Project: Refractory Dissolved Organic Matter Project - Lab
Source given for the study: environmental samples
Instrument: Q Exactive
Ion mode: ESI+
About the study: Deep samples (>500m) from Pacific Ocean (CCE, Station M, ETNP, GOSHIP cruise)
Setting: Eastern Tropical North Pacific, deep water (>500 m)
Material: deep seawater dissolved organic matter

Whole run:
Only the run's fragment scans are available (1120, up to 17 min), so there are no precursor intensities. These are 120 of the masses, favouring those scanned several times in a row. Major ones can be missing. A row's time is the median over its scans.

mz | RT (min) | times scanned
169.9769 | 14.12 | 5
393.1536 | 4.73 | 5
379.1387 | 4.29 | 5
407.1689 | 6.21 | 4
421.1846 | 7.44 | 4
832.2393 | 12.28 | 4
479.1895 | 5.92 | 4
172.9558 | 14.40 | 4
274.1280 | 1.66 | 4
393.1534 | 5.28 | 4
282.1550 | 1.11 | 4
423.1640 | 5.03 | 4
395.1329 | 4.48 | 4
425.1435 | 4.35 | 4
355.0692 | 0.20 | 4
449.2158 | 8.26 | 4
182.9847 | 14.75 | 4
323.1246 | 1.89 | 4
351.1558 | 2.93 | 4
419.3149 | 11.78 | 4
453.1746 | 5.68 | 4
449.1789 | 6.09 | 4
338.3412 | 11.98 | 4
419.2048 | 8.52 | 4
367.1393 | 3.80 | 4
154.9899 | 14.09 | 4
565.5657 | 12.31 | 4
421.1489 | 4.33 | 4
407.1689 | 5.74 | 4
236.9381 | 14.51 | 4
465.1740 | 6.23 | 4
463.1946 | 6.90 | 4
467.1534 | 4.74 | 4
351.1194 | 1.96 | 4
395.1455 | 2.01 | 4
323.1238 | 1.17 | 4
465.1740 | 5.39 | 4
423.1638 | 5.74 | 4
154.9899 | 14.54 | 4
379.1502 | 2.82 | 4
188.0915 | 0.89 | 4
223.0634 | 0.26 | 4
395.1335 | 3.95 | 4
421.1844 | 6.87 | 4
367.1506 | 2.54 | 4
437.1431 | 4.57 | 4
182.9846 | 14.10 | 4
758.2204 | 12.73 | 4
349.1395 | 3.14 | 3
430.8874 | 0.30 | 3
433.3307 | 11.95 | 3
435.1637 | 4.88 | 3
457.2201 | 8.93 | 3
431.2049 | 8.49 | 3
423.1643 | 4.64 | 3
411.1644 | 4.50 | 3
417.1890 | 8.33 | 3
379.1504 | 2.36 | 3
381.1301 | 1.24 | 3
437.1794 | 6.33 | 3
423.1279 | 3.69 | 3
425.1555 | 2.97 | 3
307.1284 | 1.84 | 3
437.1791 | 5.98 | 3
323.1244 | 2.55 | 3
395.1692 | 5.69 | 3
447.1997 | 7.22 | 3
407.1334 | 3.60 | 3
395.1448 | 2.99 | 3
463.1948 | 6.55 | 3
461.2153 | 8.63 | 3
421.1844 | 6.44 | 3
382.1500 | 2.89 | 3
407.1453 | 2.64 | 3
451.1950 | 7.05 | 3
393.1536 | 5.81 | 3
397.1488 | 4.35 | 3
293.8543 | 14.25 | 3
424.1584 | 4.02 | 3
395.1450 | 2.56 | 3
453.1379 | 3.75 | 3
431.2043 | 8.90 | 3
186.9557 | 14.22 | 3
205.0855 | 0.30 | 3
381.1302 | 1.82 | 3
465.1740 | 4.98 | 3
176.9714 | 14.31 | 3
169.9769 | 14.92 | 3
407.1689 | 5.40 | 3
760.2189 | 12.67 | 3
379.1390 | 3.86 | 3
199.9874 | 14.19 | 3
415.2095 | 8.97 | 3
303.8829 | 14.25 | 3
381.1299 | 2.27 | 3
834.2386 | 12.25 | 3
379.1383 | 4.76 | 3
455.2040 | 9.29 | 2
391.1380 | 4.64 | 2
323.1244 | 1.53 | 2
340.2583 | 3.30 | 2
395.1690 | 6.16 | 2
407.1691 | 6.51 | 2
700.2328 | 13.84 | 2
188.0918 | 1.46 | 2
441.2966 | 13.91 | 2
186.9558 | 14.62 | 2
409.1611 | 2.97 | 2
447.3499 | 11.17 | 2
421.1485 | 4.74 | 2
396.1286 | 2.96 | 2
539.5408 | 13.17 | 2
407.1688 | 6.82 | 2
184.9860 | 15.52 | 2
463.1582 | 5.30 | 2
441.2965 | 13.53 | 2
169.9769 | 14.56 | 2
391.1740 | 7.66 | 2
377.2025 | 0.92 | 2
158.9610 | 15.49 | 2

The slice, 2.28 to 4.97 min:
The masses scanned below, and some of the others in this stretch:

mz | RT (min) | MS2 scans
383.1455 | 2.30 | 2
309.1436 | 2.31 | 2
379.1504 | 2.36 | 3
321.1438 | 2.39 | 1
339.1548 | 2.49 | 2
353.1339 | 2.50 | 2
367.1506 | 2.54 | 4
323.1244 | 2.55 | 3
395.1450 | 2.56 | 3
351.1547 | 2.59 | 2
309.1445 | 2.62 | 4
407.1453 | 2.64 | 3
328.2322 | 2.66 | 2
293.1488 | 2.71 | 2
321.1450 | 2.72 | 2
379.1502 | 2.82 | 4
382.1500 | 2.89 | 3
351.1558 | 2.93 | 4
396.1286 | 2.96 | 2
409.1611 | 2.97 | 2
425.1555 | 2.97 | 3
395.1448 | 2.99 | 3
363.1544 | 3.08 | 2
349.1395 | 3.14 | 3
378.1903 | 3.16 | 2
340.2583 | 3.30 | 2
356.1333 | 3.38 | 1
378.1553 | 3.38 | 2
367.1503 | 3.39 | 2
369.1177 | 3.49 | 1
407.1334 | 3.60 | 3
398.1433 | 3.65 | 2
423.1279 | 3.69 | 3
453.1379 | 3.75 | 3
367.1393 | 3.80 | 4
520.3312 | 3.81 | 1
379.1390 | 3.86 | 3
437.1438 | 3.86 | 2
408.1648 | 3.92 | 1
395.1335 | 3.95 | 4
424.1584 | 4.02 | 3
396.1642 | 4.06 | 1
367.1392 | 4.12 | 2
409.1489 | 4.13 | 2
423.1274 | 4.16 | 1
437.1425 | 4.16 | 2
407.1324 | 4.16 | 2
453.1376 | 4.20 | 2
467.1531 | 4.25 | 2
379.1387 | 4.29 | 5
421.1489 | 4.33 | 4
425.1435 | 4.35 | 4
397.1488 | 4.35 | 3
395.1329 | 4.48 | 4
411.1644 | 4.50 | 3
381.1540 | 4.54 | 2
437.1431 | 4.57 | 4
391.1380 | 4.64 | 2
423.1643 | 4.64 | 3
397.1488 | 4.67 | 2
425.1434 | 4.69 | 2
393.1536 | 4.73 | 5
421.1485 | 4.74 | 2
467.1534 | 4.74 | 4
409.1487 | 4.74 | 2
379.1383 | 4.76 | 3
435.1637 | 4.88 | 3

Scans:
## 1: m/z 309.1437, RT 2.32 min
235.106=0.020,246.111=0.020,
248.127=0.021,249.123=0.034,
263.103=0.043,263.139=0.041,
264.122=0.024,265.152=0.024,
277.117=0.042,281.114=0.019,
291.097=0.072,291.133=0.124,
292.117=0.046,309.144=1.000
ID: Composition C15H21N2O5+; not identified further. Confidence 1.00.
Annotated peaks: 235.106 = C12H15N2O3+ (loss of C3H6O2); 246.111 = C14H16NO3+ (loss of CH5NO2); 248.127 = C14H18NO3+ (loss of CH3NO2); 249.123 = C13H17N2O3+ (loss of C2H4O2); 263.139 = C14H19N2O3+ (loss of CH2O2); 264.122 = C14H18NO4+ (loss of CH3NO); 277.117 = C14H17N2O4+ (loss of CH4O); 291.133 = C15H19N2O4+ (loss of H2O); 292.117 = C15H18NO5+ (loss of NH3); 309.144 = precursor

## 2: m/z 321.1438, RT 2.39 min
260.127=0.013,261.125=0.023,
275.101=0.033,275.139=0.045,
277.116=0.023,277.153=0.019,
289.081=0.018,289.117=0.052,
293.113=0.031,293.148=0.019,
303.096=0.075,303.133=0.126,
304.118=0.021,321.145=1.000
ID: Composition C16H21N2O5+; not identified further. Confidence 1.00.
Annotated peaks: 260.127 = C15H18NO3+ (loss of CH3NO2); 275.101 = C14H15N2O4+ (loss of C2H6O); 275.139 = C15H19N2O3+ (loss of CH2O2); 277.116 = C14H17N2O4+ (loss of C2H4O); 277.153 = C15H21N2O3+ (loss of CO2); 289.117 = C15H17N2O4+ (loss of CH4O); 293.148 = C15H21N2O4+ (loss of CO); 303.133 = C16H19N2O4+ (loss of H2O); 321.145 = precursor

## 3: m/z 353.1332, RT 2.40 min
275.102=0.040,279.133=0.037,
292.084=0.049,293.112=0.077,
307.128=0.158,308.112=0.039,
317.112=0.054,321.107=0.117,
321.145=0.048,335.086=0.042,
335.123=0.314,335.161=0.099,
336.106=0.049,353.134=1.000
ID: Level 4: C16H20N2O7 | [M+H]+.
Annotated peaks: 275.102 = C14H15N2O4+ (loss of C2H6O3); 279.133 = C14H19N2O4+ (loss of C2H2O3); 293.112 = C14H17N2O5+ (loss of C2H4O2); 307.128 = C15H19N2O5+ (loss of CH2O2); 308.112 = C15H18NO6+ (loss of CH3NO); 317.112 = C16H17N2O5+ (loss of 2 H2O); 321.107 = C15H17N2O6+ (loss of CH4O); 335.123 = C16H19N2O6+ (loss of H2O); 336.106 = C16H18NO7+ (loss of NH3); 353.134 = precursor

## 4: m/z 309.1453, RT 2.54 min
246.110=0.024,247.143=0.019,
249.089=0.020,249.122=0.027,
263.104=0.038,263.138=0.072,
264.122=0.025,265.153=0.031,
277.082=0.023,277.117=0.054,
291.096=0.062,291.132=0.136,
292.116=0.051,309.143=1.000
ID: Composition C15H21N2O5+; not identified further. Confidence 1.00.
Annotated peaks: 247.143 = C14H19N2O2+ (loss of CH2O3); 249.122 = C13H17N2O3+ (loss of C2H4O2); 263.138 = C14H19N2O3+ (loss of CH2O2); 264.122 = C14H18NO4+ (loss of CH3NO); 265.153 = C14H21N2O3+ (loss of CO2); 277.117 = C14H17N2O4+ (loss of CH4O); 291.132 = C15H19N2O4+ (loss of H2O); 292.116 = C15H18NO5+ (loss of NH3); 309.143 = precursor

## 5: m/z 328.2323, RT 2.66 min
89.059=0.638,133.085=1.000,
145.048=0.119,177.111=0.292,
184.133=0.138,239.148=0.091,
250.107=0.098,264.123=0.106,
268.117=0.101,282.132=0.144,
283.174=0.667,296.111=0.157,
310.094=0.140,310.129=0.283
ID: Ion C14H34NO7+, likely [M+NH4]+ of C14H30O7; structure open. Confidence 0.92. Likely class: Organooxygen compounds.
Annotated peaks: 89.059 = C4H9O2+; 133.085 = C6H13O3+; 145.048 = C6H9O4+; 177.111 = C8H17O4+; 239.148 = C10H23O6+ (loss of C4H11NO); 283.174 = C12H27O7+ (loss of C2H7N)

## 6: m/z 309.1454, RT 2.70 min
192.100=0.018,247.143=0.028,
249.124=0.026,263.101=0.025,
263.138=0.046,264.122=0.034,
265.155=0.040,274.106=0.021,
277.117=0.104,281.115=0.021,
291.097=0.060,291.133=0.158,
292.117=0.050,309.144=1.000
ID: Composition C15H21N2O5+; not identified further. Confidence 1.00.
Annotated peaks: 192.100 = C11H14NO2+ (loss of C4H7NO3); 247.143 = C14H19N2O2+ (loss of CH2O3); 263.101 = C13H15N2O4+ (loss of C2H6O); 263.138 = C14H19N2O3+ (loss of CH2O2); 264.122 = C14H18NO4+ (loss of CH3NO); 274.106 = C15H16NO4+ (loss of H2O + NH3); 277.117 = C14H17N2O4+ (loss of CH4O); 291.133 = C15H19N2O4+ (loss of H2O); 292.117 = C15H18NO5+ (loss of NH3); 309.144 = precursor

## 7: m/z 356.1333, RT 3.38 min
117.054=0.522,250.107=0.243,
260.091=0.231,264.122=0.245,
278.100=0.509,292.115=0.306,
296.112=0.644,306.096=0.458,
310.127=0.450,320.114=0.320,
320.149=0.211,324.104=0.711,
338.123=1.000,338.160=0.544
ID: Ion C16H22NO8+, likely [M+H]+ of C16H21NO8; structure open. Confidence 0.91.
Annotated peaks: 117.054 = C5H9O3+; 250.107 = C13H16NO4+ (loss of C3H6O4); 260.091 = C14H14NO4+; 264.122 = C14H18NO4+ (loss of C2H4O4); 278.100 = C14H16NO5+ (loss of C2H6O3); 296.112 = C14H18NO6+ (loss of C2H4O2); 306.096 = C15H16NO6+; 310.127 = C15H20NO6+ (loss of CH2O2); 338.123 = C16H20NO7+ (loss of H2O)

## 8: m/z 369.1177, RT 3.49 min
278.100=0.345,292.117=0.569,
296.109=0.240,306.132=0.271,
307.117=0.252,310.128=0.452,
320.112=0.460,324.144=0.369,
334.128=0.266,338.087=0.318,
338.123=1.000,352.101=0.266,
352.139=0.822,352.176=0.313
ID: Ion formula probably C17H21O9+. This scan alone may not settle the call. Much of the strong signal is not assigned to this ion.

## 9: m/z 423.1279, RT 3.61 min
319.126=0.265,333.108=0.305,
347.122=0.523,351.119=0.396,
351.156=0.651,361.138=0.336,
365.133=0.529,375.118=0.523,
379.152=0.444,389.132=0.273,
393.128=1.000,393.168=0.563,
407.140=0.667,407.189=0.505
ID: Ion formula probably C22H20FN4O2S+.

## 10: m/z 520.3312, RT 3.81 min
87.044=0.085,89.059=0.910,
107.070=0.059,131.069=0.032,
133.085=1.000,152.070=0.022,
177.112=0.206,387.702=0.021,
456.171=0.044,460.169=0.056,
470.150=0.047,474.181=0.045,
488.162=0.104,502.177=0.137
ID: C22H46O12, seen as [M+NH4]+; assigned to undecaethylene glycol, OCCOCCOCCOCCOCCOCCOCCOCCOCCOCCOCCO. Confidence 0.93.
Annotated peaks: 87.044 = C4H7O2+; 89.059 = C4H9O2+; 107.070 = C4H11O3+; 133.085 = C6H13O3+; 177.112 = C8H17O4+
Ranked candidates for C22H46O12 [M+NH4]+: undecaethylene glycol, OCCOCCOCCOCCOCCOCCOCCOCCOCCOCCOCCO, p=93%; something else, p=7%

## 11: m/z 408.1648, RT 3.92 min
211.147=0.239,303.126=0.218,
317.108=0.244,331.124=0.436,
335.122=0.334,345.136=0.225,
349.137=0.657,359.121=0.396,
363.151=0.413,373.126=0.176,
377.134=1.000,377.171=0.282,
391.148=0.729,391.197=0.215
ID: Composition C20H26NO8+; not identified further. This scan alone may not settle the call.

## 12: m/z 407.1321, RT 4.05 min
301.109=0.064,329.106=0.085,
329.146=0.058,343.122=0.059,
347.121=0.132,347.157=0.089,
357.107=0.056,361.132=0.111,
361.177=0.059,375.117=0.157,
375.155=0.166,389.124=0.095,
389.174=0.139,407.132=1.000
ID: Ion formula probably C20H23O9+. This scan alone may not settle the call.

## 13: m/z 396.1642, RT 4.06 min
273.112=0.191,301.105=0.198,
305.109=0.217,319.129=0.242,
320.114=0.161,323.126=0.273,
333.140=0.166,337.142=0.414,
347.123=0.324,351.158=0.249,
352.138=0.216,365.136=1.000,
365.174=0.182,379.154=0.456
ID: Ion formula probably C19H26NO8+. This ion alone may not settle the call.

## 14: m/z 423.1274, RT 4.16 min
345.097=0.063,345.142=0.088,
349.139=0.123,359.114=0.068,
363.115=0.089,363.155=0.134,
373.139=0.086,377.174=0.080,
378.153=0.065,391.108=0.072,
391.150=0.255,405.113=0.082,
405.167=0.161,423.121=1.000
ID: No confident match or formula.

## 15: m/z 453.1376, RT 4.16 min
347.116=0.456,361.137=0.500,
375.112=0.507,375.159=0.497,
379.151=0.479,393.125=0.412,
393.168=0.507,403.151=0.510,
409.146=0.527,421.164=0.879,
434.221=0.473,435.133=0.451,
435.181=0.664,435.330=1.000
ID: Mass differences fit CO2 to 409.146.

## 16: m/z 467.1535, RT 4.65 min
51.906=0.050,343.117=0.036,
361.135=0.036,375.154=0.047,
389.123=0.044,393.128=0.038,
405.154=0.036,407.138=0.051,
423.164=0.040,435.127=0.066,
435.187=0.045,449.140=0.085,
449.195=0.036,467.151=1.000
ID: Ion formula probably C22H27O11+. This scan alone may not settle the call.

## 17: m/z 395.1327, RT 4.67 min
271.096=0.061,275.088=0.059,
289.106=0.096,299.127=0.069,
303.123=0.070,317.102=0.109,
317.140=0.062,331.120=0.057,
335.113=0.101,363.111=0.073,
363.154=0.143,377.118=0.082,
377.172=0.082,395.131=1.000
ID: Composition C19H23O9+; not identified further. This scan alone may not settle the call.

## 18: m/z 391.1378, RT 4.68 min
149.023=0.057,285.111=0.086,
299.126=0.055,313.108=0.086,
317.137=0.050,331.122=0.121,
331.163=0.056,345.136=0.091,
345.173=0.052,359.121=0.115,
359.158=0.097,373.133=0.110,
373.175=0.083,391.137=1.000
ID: Ion C20H23O8+, likely [M+H]+ of C20H22O8; structure open.

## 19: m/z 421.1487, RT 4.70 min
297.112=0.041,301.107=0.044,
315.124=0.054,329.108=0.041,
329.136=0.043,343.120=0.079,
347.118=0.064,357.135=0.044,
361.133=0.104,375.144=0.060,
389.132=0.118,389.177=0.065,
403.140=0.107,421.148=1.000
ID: Composition C21H25O9+; not identified further.

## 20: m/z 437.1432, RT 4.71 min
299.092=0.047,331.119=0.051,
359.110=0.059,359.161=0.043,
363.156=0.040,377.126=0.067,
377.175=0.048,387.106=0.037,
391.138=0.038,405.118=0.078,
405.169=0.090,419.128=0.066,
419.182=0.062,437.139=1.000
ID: Mass differences fit CH2O2 to 391.138.

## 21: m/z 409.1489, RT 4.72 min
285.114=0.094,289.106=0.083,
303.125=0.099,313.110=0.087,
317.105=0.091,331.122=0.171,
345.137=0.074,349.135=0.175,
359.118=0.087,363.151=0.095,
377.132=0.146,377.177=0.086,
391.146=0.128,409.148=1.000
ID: Composition C20H25O9+; not identified further. This scan alone may not settle the call.

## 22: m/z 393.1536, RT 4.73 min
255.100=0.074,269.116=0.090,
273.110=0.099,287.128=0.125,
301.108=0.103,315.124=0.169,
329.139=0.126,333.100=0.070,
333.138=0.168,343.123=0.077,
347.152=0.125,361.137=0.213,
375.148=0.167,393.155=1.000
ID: Composition C20H25O8+; not identified further. This scan alone may not settle the call.

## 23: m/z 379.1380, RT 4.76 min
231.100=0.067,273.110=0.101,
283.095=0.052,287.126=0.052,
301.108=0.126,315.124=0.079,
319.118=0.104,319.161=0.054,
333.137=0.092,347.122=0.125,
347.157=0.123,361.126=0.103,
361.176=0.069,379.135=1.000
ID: Composition C19H23O8+; not identified further. This scan alone may not settle the call.

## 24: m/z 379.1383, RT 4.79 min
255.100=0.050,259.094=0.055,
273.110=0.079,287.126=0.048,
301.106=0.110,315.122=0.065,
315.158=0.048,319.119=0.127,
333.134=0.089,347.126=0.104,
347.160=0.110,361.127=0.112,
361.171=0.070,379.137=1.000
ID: Ion C19H23O8+, likely [M+H]+ of C19H22O8; structure open.

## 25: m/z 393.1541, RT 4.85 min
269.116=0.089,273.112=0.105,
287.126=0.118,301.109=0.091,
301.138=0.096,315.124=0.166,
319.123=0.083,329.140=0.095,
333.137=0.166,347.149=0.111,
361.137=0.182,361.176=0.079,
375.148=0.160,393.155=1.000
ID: Composition C20H25O8+; not identified further. This scan alone may not settle the call.

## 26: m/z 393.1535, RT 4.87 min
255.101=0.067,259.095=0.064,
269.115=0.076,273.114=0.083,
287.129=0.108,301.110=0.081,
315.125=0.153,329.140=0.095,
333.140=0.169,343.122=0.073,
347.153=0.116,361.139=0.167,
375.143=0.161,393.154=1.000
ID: Ion formula probably C20H25O8+. This scan alone may not settle the call.

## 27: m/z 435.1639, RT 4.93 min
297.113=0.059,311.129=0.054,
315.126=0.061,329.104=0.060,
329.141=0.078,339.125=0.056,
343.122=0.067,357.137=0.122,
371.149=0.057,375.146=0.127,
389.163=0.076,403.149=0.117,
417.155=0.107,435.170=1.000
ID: No annotation.

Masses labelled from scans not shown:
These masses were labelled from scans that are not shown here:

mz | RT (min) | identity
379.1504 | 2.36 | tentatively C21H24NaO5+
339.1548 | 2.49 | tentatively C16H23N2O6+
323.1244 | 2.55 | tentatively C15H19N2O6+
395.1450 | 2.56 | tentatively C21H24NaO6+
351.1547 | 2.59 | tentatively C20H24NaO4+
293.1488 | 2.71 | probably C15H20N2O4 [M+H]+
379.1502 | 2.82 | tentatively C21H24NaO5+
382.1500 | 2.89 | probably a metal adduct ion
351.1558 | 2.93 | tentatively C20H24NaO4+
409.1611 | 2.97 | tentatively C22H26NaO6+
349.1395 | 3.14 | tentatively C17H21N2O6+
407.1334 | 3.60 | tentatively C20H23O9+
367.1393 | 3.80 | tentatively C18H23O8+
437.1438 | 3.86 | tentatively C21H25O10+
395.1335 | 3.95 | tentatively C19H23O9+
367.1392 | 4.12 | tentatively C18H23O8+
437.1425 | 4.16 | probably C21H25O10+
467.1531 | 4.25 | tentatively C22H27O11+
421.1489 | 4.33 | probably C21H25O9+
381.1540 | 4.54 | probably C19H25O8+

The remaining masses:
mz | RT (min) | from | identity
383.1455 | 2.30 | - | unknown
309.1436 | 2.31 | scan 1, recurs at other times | C15H21N2O5+ (perhaps background, or a peak's tail)
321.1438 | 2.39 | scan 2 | C16H21N2O5+
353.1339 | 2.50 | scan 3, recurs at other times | probably C16H20N2O7 [M+H]+ (perhaps background, or a peak's tail)
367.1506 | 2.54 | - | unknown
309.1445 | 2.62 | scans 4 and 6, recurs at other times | C15H21N2O5+ (perhaps background, or a peak's tail)
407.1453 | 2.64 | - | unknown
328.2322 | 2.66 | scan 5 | probably C14H30O7 [M+NH4]+
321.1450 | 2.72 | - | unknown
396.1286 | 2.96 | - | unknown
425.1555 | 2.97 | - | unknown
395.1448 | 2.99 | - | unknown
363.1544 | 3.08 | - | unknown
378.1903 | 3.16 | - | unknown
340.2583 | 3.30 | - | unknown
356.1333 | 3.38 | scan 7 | probably C16H21NO8 [M+H]+
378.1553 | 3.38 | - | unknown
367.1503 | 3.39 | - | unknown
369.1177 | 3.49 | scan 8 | tentatively C17H21O9+ (the spectrum may be mixed)
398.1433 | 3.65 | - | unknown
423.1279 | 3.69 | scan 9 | tentatively C22H20FN4O2S+
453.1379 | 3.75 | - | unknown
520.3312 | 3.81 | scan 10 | undecaethylene glycol, C22H46O12 [M+NH4]+, usually a lab contaminant
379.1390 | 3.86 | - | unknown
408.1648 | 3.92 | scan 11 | probably C20H26NO8+
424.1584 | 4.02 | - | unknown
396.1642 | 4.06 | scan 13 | tentatively C19H26NO8+
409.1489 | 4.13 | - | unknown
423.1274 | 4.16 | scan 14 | unknown
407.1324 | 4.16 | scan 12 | tentatively C20H23O9+
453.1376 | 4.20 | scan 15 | unknown
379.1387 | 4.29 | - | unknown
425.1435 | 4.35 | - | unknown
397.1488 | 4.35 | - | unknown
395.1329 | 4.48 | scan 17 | probably C19H23O9+
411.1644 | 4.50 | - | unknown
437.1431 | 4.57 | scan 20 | unknown
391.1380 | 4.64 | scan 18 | probably C20H22O8 [M+H]+
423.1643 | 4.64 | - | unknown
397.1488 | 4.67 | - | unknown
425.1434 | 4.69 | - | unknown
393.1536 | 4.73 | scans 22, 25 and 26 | probably C20H25O8+
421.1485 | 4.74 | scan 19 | probably C21H25O9+
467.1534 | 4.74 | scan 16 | tentatively C22H27O11+
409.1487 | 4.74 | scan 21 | probably C20H25O9+
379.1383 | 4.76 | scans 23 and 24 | probably C19H22O8 [M+H]+
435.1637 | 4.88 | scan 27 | unknown